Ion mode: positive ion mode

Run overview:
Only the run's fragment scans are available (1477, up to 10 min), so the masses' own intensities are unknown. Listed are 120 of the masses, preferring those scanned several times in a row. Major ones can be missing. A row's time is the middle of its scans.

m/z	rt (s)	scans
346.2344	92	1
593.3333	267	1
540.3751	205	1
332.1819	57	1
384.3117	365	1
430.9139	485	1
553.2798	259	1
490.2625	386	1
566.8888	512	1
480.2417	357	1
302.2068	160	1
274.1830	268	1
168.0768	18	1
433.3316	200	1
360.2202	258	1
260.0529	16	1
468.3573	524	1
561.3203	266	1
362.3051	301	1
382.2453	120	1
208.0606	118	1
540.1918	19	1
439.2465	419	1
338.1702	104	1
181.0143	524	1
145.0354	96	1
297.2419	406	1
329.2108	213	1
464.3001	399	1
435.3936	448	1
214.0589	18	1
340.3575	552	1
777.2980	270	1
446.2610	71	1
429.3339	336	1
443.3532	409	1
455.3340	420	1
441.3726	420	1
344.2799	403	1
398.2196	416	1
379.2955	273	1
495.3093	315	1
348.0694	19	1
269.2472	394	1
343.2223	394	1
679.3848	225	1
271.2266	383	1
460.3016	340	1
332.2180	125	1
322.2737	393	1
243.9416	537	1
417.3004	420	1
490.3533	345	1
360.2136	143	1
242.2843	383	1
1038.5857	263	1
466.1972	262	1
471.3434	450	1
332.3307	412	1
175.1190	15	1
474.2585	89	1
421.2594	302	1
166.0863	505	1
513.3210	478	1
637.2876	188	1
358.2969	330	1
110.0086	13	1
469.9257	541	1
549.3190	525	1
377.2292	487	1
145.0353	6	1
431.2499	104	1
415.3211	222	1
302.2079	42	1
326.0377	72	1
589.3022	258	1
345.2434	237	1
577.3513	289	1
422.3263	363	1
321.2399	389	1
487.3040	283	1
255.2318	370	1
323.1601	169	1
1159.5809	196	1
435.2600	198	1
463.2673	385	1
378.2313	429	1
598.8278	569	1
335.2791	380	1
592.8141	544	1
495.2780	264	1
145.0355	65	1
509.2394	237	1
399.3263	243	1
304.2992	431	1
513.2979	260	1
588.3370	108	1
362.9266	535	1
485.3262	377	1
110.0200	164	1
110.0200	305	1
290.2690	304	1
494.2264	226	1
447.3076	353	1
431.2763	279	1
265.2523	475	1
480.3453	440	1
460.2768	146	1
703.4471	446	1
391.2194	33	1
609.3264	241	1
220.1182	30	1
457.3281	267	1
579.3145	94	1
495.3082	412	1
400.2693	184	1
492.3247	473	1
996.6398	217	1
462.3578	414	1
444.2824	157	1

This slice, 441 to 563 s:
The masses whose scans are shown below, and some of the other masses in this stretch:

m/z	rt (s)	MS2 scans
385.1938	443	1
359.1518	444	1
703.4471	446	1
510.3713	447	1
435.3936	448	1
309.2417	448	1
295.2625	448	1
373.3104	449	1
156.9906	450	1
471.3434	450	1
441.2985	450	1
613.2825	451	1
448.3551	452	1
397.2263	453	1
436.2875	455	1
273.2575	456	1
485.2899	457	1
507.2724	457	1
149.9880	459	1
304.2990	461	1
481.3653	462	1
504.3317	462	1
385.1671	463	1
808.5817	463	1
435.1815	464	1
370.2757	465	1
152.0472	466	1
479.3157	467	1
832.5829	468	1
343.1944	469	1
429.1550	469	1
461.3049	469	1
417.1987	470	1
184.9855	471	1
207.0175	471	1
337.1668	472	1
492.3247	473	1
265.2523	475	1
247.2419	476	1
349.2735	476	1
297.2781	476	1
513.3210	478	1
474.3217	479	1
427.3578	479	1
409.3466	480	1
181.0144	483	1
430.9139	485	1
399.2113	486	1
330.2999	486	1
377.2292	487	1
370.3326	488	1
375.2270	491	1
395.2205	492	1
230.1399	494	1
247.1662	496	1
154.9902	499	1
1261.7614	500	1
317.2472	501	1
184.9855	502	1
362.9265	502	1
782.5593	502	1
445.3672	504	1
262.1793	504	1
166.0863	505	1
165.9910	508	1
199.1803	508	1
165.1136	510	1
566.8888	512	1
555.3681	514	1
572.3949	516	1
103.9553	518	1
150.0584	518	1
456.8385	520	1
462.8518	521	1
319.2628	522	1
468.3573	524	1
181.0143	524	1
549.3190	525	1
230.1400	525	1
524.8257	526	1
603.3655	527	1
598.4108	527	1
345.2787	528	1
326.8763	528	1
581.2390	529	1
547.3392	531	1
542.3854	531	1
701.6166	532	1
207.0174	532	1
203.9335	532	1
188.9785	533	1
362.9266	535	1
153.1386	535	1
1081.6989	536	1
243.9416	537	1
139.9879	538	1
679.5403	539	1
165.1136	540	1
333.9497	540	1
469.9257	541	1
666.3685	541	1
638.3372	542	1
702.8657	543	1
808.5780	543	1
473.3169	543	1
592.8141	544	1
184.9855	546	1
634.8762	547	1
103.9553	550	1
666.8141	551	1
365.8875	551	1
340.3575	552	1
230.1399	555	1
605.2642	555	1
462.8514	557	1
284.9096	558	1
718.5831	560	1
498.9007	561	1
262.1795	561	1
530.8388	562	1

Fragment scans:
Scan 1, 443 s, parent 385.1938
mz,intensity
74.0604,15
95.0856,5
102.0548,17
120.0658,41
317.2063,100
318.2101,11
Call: Fragments with one fitting formula: 120.0658 C4H10NO3+, 102.0548 C4H8NO2+, 95.0856 C7H11+, 74.0604 C3H8NO+.

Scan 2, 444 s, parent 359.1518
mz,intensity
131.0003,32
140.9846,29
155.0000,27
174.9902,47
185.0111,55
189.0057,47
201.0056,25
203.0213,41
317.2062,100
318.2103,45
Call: Reads as metal adduct ion. A better scan would help confirm this.

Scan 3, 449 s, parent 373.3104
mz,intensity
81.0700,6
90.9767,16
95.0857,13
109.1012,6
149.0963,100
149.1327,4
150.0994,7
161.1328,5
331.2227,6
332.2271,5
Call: Tentative formulas, best first: C25H41O2+, score 0.57. Assuming C25H41O2+: peaks explained: 161.1328 C12H17+, 149.1327 C11H17+, 149.0963 C10H13O+, 109.1012 C8H13+, 95.0857 C7H11+, 81.0700 C6H9+.

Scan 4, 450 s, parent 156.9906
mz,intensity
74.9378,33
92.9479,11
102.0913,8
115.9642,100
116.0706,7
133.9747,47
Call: Reads as inorganic or metal-containing ion.

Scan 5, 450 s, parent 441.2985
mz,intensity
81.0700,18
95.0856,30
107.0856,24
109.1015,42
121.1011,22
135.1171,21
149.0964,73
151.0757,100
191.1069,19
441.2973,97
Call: Ion C26H42NaO4+, likely [M+Na]+ of C26H42O4; structure open. A better scan would help confirm this.
Ranked candidates for C26H42O4 [M+Na]+: 32% Maxacalcitol, C=C1C(=CC=C2CCCC3(C)C2CCC3C(C)OCCC(C)(C)O)CC(O)CC1O; 8% CCC1C(=O)C2C3CCC(C(C)CCC(=O)O)C3(C)CCC2C2(C)CCC(O)CC12; 5% CC(CCCC(C)(C)O)C1CCC2C(=CC=C3CC(O)CC(O)C3=O)CCCC21C; 55% other
Peaks: 441.2973 C26H42NaO4+ (precursor); 191.1069 C12H15O2+; 151.0757 C9H11O2+; 149.0964 C10H13O+; 135.1171 C10H15+; 121.1011 C9H13+; 109.1015 C8H13+; 107.0856 C8H11+; 95.0856 C7H11+; 81.0700 C6H9+

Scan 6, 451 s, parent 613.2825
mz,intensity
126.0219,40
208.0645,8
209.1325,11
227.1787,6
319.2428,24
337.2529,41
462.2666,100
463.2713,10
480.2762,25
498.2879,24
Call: Tentatively 3-Sulfocholyltaurine, CC(CCC(=O)NCCS(=O)(=O)O)C1CCC2C3C(O)CC4CC(OS(=O)(=O)O)CCC4(C)C3CC(O)C12C or a related isomer (C26H45NO10S2, [M+NH4]+). Class: Steroids and steroid derivatives.
Ranked candidates for C26H45NO10S2 [M+NH4]+: 28% 3-Sulfocholyltaurine, CC(CCC(=O)NCCS(=O)(=O)O)C1CCC2C3C(O)CC4CC(OS(=O)(=O)O)CCC4(C)C3CC(O)C12C; 14% CC(CCC(=O)NCCS(=O)(=O)O)C1CCC2C3C(OS(=O)(=O)O)CC4CC(O)CCC4(C)C3CC(O)C12C; 3% CC(CCC(=O)NCCS(=O)(=O)O)C1CCC2C3C(O)CC4CC(O)CCC4(C)C3CC(OS(=O)(=O)O)C12C (in silico); 55% other
Peaks: 227.1787 C17H23+; 208.0645 C7H14NO4S+; 126.0219 C2H8NO3S+

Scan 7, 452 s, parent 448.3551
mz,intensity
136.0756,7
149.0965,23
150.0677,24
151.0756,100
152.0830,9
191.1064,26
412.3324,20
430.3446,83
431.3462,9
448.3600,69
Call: Neutral losses: H2O to 430.3446, 2 H2O to 412.3324. Fragments with one fitting formula: 149.0965 C10H13O+. Tentative formulas, best first: C24H51NO4P+, score 0.40; C26H46N3O3+, score 0.18.

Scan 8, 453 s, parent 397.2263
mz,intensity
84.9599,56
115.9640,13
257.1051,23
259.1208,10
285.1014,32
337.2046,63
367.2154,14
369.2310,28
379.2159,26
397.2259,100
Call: Neutral losses: H2O to 379.2159, CO to 369.2310, CH2O to 367.2154, C2H4O2 to 337.2046. Tentative formulas, best first: C19H39ClO4P+, score 0.08.

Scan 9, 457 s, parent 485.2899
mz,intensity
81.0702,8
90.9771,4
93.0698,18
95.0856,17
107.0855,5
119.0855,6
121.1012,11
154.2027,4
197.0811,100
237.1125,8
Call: Tentative formulas, best first: C29H41O6+, score 0.63. Top candidate: [M+H]+ of C29H40O6. Assuming C29H41O6+: assigned ions: 237.1125 C13H17O4+, 197.0811 C10H13O4+, 121.1012 C9H13+, 119.0855 C9H11+, 107.0855 C8H11+, 95.0856 C7H11+, 93.0698 C7H9+, 81.0702 C6H9+.

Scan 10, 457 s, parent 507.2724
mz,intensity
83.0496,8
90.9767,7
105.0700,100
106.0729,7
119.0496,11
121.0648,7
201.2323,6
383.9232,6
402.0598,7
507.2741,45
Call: Fragments with one fitting formula: 105.0700 C8H9+, 83.0496 C5H7O+.

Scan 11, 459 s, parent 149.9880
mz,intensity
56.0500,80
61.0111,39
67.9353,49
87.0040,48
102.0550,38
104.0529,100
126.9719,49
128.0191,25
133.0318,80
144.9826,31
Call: Unknown.

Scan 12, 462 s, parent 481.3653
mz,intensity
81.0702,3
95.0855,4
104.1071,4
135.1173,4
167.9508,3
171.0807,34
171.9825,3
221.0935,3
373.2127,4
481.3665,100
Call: Fragments with one fitting formula: 135.1173 C10H15+, 104.1071 C5H14NO+, 95.0855 C7H11+, 81.0702 C6H9+. Tentative formulas, best first: C27H49N2O5+, score 0.12.

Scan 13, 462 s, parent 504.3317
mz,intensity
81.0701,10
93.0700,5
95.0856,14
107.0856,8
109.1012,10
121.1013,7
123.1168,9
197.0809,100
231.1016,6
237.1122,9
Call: Ion C29H46NO6+, likely [M+NH4]+ of C29H42O6; structure open.
Peaks: 237.1122 C13H17O4+; 231.1016 C14H15O3+; 197.0809 C10H13O4+; 123.1168 C9H15+; 121.1013 C9H13+; 109.1012 C8H13+; 107.0856 C8H11+; 95.0856 C7H11+; 93.0700 C7H9+; 81.0701 C6H9+

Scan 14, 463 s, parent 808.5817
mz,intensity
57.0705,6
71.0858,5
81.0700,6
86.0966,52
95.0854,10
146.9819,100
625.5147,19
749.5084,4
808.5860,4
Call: Ion C44H84NNaO8P+, likely [M+Na]+ of C44H84NO8P; structure open. Class: Glycerophospholipids.
Peaks: 808.5860 C44H84NNaO8P+ (precursor); 749.5084 C41H75NaO8P+; 146.9819 C2H5NaO4P+; 95.0854 C7H11+; 86.0966 C5H12N+; 81.0700 C6H9+; 71.0858 C5H11+; 57.0705 C4H9+

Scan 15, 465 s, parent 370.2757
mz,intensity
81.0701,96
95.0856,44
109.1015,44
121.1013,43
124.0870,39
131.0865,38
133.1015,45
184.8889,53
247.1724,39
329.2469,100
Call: Fragments with one fitting formula: 133.1015 C10H13+, 131.0865 C10H11+, 121.1013 C9H13+, 109.1015 C8H13+, 95.0856 C7H11+, 81.0701 C6H9+.

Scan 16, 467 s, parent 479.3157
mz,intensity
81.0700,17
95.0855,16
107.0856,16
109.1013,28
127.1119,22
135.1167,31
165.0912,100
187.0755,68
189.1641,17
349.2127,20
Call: Best ion formula, uncertain: C31H43O4+. Another ion of the same compound would help confirm this.
Peaks: 189.1641 C14H21+; 187.0755 C12H11O2+; 165.0912 C10H13O2+; 135.1167 C10H15+; 127.1119 C8H15O+; 109.1013 C8H13+; 107.0856 C8H11+; 95.0855 C7H11+; 81.0700 C6H9+

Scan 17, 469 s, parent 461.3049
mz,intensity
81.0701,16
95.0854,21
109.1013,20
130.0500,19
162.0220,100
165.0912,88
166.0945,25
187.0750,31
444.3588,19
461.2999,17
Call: Fragments with one fitting formula: 130.0500 C5H8NO3+, 109.1013 C8H13+, 95.0854 C7H11+, 81.0701 C6H9+. Tentative formulas, best first: C23H45N2O5S+, score 0.09.

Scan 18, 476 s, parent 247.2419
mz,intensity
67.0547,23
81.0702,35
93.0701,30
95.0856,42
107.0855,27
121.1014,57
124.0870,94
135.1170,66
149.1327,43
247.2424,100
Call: Ion formula C18H31+; adduct and structure open.
Peaks: 247.2424 C18H31+ (precursor); 149.1327 C11H17+; 135.1170 C10H15+; 121.1014 C9H13+; 107.0855 C8H11+; 95.0856 C7H11+; 93.0701 C7H9+; 81.0702 C6H9+; 67.0547 C5H7+

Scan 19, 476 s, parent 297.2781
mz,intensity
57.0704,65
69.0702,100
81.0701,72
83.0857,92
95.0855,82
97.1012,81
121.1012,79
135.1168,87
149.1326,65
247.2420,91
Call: A weak lead: FA 18:1 methyl ester, C19H36O2, [M+H]+.
Peaks: 247.2420 C18H31+; 149.1326 C11H17+; 135.1168 C10H15+; 121.1012 C9H13+; 97.1012 C7H13+; 95.0855 C7H11+; 83.0857 C6H11+; 81.0701 C6H9+; 69.0702 C5H9+; 57.0704 C4H9+

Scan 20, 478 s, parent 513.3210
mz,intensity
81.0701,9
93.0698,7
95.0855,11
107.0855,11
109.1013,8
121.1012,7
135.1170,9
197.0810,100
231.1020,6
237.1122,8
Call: Best ion formula, uncertain: C31H45O6+.
Peaks: 237.1122 C13H17O4+; 231.1020 C14H15O3+; 197.0810 C10H13O4+; 135.1170 C10H15+; 121.1012 C9H13+; 109.1013 C8H13+; 107.0855 C8H11+; 95.0855 C7H11+; 93.0698 C7H9+; 81.0701 C6H9+

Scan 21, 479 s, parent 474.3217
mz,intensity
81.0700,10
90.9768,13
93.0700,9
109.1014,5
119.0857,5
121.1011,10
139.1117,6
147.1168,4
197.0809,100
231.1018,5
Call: Tentative formulas, best first: C28H44NO5+, score 0.53. Assuming C28H44NO5+: fragment formulas: 231.1018 C14H15O3+, 197.0809 C10H13O4+, 147.1168 C11H15+, 139.1117 C9H15O+, 121.1011 C9H13+, 119.0857 C9H11+, 109.1014 C8H13+, 93.0700 C7H9+, 81.0700 C6H9+.

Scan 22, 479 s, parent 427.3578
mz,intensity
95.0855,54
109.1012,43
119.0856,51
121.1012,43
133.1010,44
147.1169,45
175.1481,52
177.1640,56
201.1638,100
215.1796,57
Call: Precursor ion composition C29H47O2+; no structure assigned.
Peaks: 215.1796 C16H23+; 201.1638 C15H21+; 177.1640 C13H21+; 175.1481 C13H19+; 147.1169 C11H15+; 133.1010 C10H13+; 121.1012 C9H13+; 119.0856 C9H11+; 109.1012 C8H13+; 95.0855 C7H11+

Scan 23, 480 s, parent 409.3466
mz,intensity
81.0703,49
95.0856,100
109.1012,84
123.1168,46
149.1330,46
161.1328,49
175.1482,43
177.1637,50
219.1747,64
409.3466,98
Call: Ion formula C29H45O+; adduct and structure open.
Peaks: 409.3466 C29H45O+ (precursor); 219.1747 C15H23O+; 177.1637 C13H21+; 175.1482 C13H19+; 161.1328 C12H17+; 149.1330 C11H17+; 123.1168 C9H15+; 109.1012 C8H13+; 95.0856 C7H11+; 81.0703 C6H9+

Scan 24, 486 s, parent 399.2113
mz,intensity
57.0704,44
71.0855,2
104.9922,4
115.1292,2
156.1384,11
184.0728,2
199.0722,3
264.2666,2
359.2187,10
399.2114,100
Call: Fragments with one fitting formula: 57.0704 C4H9+. Tentative formulas, best first: C19H31N2O7+, score 0.14.

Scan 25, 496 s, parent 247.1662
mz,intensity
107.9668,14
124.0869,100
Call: Best ion formula, uncertain: C12H19N6+. A better scan would help confirm this.
Peaks: 124.0869 C6H10N3+

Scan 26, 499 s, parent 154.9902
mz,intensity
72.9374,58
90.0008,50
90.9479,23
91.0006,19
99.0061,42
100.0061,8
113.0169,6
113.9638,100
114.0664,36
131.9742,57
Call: Reads as iron adduct ion (FeC4H7N2O+).

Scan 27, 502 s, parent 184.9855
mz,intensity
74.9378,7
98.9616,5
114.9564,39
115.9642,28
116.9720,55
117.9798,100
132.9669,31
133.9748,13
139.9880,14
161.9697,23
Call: Reads as inorganic or metal-containing ion.

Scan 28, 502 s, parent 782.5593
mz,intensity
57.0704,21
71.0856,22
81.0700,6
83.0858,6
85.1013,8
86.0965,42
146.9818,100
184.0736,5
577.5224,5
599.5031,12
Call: Fragments with one fitting formula: 86.0965 C5H12N+, 85.1013 C6H13+, 83.0858 C6H11+, 81.0700 C6H9+, 71.0856 C5H11+, 57.0704 C4H9+.

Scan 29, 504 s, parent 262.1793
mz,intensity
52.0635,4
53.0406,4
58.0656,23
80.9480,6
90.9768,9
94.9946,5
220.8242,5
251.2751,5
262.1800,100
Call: Best ion formula, uncertain: C16H24NO2+. A better scan would help confirm this.

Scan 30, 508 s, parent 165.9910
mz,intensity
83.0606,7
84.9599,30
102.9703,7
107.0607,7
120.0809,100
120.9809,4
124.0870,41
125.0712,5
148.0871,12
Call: Unknown.

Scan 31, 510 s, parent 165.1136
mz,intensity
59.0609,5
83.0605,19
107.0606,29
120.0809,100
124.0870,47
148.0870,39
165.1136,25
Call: Ion formula C8H13N4+; adduct and structure open.
Peaks: 165.1136 C8H13N4+ (precursor); 148.0870 C8H10N3+; 124.0870 C6H10N3+; 107.0606 C6H7N2+; 83.0605 C4H7N2+; 59.0609 C2H7N2+

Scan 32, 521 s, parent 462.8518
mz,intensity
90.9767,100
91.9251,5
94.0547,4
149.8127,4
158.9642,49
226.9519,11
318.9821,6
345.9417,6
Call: Reads as salt cluster ion (C4H8O10Cl2Na6K+).

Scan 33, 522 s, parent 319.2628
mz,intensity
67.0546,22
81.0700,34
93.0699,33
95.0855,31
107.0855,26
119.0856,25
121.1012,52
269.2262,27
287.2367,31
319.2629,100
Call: A weak lead: FA 20:3;O methyl ester, C21H36O3, [M+H-H2O]+.
Peaks: 319.2629 C21H35O2+ (precursor); 287.2367 C20H31O+; 269.2262 C20H29+; 121.1012 C9H13+; 119.0856 C9H11+; 107.0855 C8H11+; 95.0855 C7H11+; 93.0699 C7H9+; 81.0700 C6H9+; 67.0546 C5H7+

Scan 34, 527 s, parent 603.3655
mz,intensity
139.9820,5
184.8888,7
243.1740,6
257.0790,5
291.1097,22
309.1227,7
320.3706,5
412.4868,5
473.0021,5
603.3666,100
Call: Ion formula C36H52NaO6+; adduct and structure open. Another ion of the same compound would help confirm this.

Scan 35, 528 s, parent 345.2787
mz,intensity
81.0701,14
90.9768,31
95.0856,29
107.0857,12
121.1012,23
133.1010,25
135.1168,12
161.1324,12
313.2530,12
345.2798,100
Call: Ion formula C23H37O2+; adduct and structure open.
Peaks: 345.2798 C23H37O2+ (precursor); 313.2530 C22H33O+; 161.1324 C12H17+; 135.1168 C10H15+; 133.1010 C10H13+; 121.1012 C9H13+; 107.0857 C8H11+; 95.0856 C7H11+; 81.0701 C6H9+

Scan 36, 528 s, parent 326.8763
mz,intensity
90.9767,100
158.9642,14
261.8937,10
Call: Reads as salt cluster ion (C2H6O6Cl2Na4K+).

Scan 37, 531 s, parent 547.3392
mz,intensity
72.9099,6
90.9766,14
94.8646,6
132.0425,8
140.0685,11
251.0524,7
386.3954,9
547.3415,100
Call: Best ion formula, uncertain: C33H48NaO5+. Another ion of the same compound would help confirm this.

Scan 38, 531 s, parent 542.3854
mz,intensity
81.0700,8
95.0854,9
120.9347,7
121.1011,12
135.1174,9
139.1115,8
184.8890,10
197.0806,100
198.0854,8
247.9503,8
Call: Best ion formula, uncertain: C33H52NO5+.
Peaks: 197.0806 C10H13O4+; 139.1115 C9H15O+; 135.1174 C10H15+; 121.1011 C9H13+; 95.0854 C7H11+; 81.0700 C6H9+

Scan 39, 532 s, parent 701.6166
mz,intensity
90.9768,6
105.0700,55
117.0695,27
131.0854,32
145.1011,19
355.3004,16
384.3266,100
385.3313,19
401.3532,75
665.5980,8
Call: Best ion formula, uncertain: C44H81N2O4+. Class: Fatty Acyls.
Ranked candidates for C44H80N2O4 [M+H]+: 53% CCCCCCC(O)CCCCCCCCCCC(=O)NCc1cccc(CNC(=O)CCCCCCCCCCC(O)CCCCCC)c1; 47% other
Peaks: 665.5980 C44H77N2O2+; 401.3532 C26H45N2O+; 384.3266 C26H42NO+; 355.3004 C25H39O+; 145.1011 C11H13+; 131.0854 C10H11+; 117.0695 C9H9+; 105.0700 C8H9+

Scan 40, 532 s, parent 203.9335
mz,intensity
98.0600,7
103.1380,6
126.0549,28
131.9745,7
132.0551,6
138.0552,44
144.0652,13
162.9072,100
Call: Reads as inorganic or metal-containing ion. A better scan would help confirm this.

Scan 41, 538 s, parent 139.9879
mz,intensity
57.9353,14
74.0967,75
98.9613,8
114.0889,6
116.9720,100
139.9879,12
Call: Reads as inorganic or metal-containing ion. A better scan would help confirm this.

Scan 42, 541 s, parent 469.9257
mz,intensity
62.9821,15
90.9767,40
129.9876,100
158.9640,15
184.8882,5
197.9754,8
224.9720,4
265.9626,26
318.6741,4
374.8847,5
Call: Reads as inorganic or metal-containing ion.

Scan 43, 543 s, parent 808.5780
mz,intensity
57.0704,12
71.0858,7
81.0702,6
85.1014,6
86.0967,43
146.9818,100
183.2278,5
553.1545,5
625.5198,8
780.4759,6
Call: Ion C44H84NNaO8P+, likely [M+Na]+ of C44H84NO8P; structure open. Class: Glycerophospholipids.
Peaks: 146.9818 C2H5NaO4P+; 86.0967 C5H12N+; 85.1014 C6H13+; 81.0702 C6H9+; 71.0858 C5H11+; 57.0704 C4H9+

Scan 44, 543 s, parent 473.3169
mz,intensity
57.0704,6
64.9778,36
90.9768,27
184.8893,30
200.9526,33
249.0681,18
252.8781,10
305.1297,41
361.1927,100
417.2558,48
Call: Best ion formula, uncertain: C29H46O3P+.
Ranked candidates for C29H45O3P [M+H]+: 9% bis(2,4-ditert-butylphenyl) methyl phosphite, COP(Oc1ccc(C(C)(C)C)cc1C(C)(C)C)Oc1ccc(C(C)(C)C)cc1C(C)(C)C; 8% CC(C)(C)c1ccc(OP(C)(=O)Oc2ccc(C(C)(C)C)cc2C(C)(C)C)c(C(C)(C)C)c1; 83% other
Peaks: 417.2558 C25H38O3P+; 361.1927 C21H30O3P+; 305.1297 C17H22O3P+; 249.0681 C13H14O3P+; 57.0704 C4H9+

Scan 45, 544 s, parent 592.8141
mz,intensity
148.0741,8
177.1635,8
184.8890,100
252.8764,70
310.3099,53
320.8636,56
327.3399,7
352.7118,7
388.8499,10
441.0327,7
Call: Reads as inorganic or metal-containing ion.

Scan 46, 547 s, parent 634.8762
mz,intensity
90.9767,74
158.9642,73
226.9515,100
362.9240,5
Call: Reads as salt cluster ion.

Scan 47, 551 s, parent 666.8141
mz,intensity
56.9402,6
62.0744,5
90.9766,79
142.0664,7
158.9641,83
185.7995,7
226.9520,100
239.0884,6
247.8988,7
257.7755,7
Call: Reads as inorganic or metal-containing ion.

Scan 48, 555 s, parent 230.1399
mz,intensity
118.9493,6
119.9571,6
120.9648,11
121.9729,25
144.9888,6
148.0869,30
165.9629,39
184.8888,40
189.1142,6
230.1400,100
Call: Best ion formula, uncertain: C12H16N5+. Another ion of the same compound would help confirm this.

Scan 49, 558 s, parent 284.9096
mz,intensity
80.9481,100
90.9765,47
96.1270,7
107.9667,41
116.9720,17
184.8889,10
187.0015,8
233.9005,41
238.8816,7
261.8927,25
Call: Reads as inorganic or metal-containing ion.

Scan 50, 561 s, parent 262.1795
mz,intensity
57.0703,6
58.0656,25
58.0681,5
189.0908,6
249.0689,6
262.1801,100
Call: Ion formula C16H24NO2+; adduct and structure open.
Peaks: 262.1801 C16H24NO2+ (precursor); 189.0908 C12H13O2+; 58.0656 C3H8N+; 57.0703 C4H9+

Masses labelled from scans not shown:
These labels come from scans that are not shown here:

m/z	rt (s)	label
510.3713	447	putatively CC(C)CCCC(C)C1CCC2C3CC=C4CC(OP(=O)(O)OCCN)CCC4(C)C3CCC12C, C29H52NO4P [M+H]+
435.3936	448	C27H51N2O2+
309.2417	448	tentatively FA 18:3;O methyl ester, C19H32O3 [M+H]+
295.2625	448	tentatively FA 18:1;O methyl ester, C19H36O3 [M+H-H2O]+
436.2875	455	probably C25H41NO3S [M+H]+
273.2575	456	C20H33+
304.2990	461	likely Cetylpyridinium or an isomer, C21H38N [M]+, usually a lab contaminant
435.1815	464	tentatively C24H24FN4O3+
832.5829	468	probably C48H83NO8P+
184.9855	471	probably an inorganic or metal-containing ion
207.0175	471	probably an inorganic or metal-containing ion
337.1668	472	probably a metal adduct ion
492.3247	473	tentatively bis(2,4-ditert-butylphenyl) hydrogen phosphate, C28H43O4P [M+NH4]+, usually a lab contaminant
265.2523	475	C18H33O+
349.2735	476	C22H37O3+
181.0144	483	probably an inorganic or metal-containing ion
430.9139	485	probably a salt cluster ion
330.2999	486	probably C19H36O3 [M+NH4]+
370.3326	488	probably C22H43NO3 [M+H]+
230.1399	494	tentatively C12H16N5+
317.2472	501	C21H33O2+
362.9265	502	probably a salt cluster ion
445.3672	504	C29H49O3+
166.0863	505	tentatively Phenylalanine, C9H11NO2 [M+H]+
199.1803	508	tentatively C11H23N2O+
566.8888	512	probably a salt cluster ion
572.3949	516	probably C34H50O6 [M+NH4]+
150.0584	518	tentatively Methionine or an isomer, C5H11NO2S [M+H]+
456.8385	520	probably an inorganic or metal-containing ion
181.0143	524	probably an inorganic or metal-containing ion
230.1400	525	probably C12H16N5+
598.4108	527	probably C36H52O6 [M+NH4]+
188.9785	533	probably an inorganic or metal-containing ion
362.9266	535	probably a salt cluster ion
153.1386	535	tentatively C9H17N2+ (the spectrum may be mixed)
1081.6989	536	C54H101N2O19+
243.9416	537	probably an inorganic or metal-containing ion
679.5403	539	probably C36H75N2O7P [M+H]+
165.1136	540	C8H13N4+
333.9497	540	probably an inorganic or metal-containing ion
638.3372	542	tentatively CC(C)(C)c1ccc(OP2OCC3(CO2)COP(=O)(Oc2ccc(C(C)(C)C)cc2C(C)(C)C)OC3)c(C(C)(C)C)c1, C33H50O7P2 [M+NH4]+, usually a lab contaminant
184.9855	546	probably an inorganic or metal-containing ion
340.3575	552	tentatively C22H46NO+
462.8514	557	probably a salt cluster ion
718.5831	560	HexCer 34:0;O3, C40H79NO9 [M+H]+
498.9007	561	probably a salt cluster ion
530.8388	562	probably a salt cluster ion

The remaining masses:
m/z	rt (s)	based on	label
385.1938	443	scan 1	not assigned
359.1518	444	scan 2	probably a metal adduct ion
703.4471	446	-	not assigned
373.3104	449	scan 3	not assigned
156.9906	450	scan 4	probably an inorganic or metal-containing ion
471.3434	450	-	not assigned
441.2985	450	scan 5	probably C26H42O4 [M+Na]+
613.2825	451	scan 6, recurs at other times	tentatively 3-Sulfocholyltaurine or an isomer, C26H45NO10S2 [M+NH4]+ (perhaps background, or a peak's tail)
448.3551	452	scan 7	not assigned
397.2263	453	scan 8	not assigned
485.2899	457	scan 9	not assigned
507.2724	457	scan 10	not assigned
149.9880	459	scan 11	not assigned
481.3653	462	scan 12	not assigned
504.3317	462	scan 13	probably C29H42O6 [M+NH4]+
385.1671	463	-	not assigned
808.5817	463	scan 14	probably C44H84NO8P [M+Na]+
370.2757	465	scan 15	not assigned
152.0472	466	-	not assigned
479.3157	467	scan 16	tentatively C31H43O4+
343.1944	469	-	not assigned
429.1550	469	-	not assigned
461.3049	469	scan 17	not assigned
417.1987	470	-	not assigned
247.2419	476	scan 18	C18H31+
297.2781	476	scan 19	tentatively FA 18:1 methyl ester, C19H36O2 [M+H]+
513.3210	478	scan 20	tentatively C31H45O6+
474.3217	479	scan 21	not assigned
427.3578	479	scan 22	C29H47O2+
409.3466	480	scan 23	C29H45O+
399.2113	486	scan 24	not assigned
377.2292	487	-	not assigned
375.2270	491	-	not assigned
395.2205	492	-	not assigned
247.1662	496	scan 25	tentatively C12H19N6+
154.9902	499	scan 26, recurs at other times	probably an iron adduct ion (perhaps background, or a peak's tail)
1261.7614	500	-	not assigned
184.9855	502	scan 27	probably an inorganic or metal-containing ion
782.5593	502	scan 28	not assigned
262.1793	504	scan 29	tentatively C16H24NO2+
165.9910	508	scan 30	not assigned
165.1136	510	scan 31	C8H13N4+
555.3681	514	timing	probably [M+H]+ of the molecule that gives 572.3949 (C34H50O6)
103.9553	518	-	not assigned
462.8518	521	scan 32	probably a salt cluster ion
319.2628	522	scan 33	tentatively FA 20:3;O methyl ester, C21H36O3 [M+H-H2O]+
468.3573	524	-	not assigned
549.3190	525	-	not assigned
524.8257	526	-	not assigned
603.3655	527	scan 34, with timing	probably [M+Na]+ of the molecule that gives 598.4108 (C36H52O6)
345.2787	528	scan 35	C23H37O2+
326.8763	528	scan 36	probably a salt cluster ion
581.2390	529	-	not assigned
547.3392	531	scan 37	tentatively C33H48NaO5+
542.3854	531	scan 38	tentatively C33H52NO5+
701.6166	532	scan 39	tentatively C44H81N2O4+
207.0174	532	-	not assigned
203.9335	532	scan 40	probably an inorganic or metal-containing ion
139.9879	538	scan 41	probably an inorganic or metal-containing ion
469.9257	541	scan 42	probably an inorganic or metal-containing ion
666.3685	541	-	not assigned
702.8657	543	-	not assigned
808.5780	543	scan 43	probably C44H84NO8P [M+Na]+
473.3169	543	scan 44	tentatively C29H46O3P+
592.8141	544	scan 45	probably an inorganic or metal-containing ion
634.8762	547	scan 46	probably a salt cluster ion
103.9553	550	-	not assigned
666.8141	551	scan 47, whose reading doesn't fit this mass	not assigned
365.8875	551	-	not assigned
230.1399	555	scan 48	tentatively C12H16N5+
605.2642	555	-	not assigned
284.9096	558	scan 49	probably an inorganic or metal-containing ion
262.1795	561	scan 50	C16H24NO2+

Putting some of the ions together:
- At 516 s, 2 masses probably come from one molecule, C34H50O6: 572.3949 [M+NH4]+ and 555.3681 [M+H]+.
- At 527 s, 2 masses probably come from one molecule, C36H52O6: 598.4108 [M+NH4]+ and 603.3655 [M+Na]+.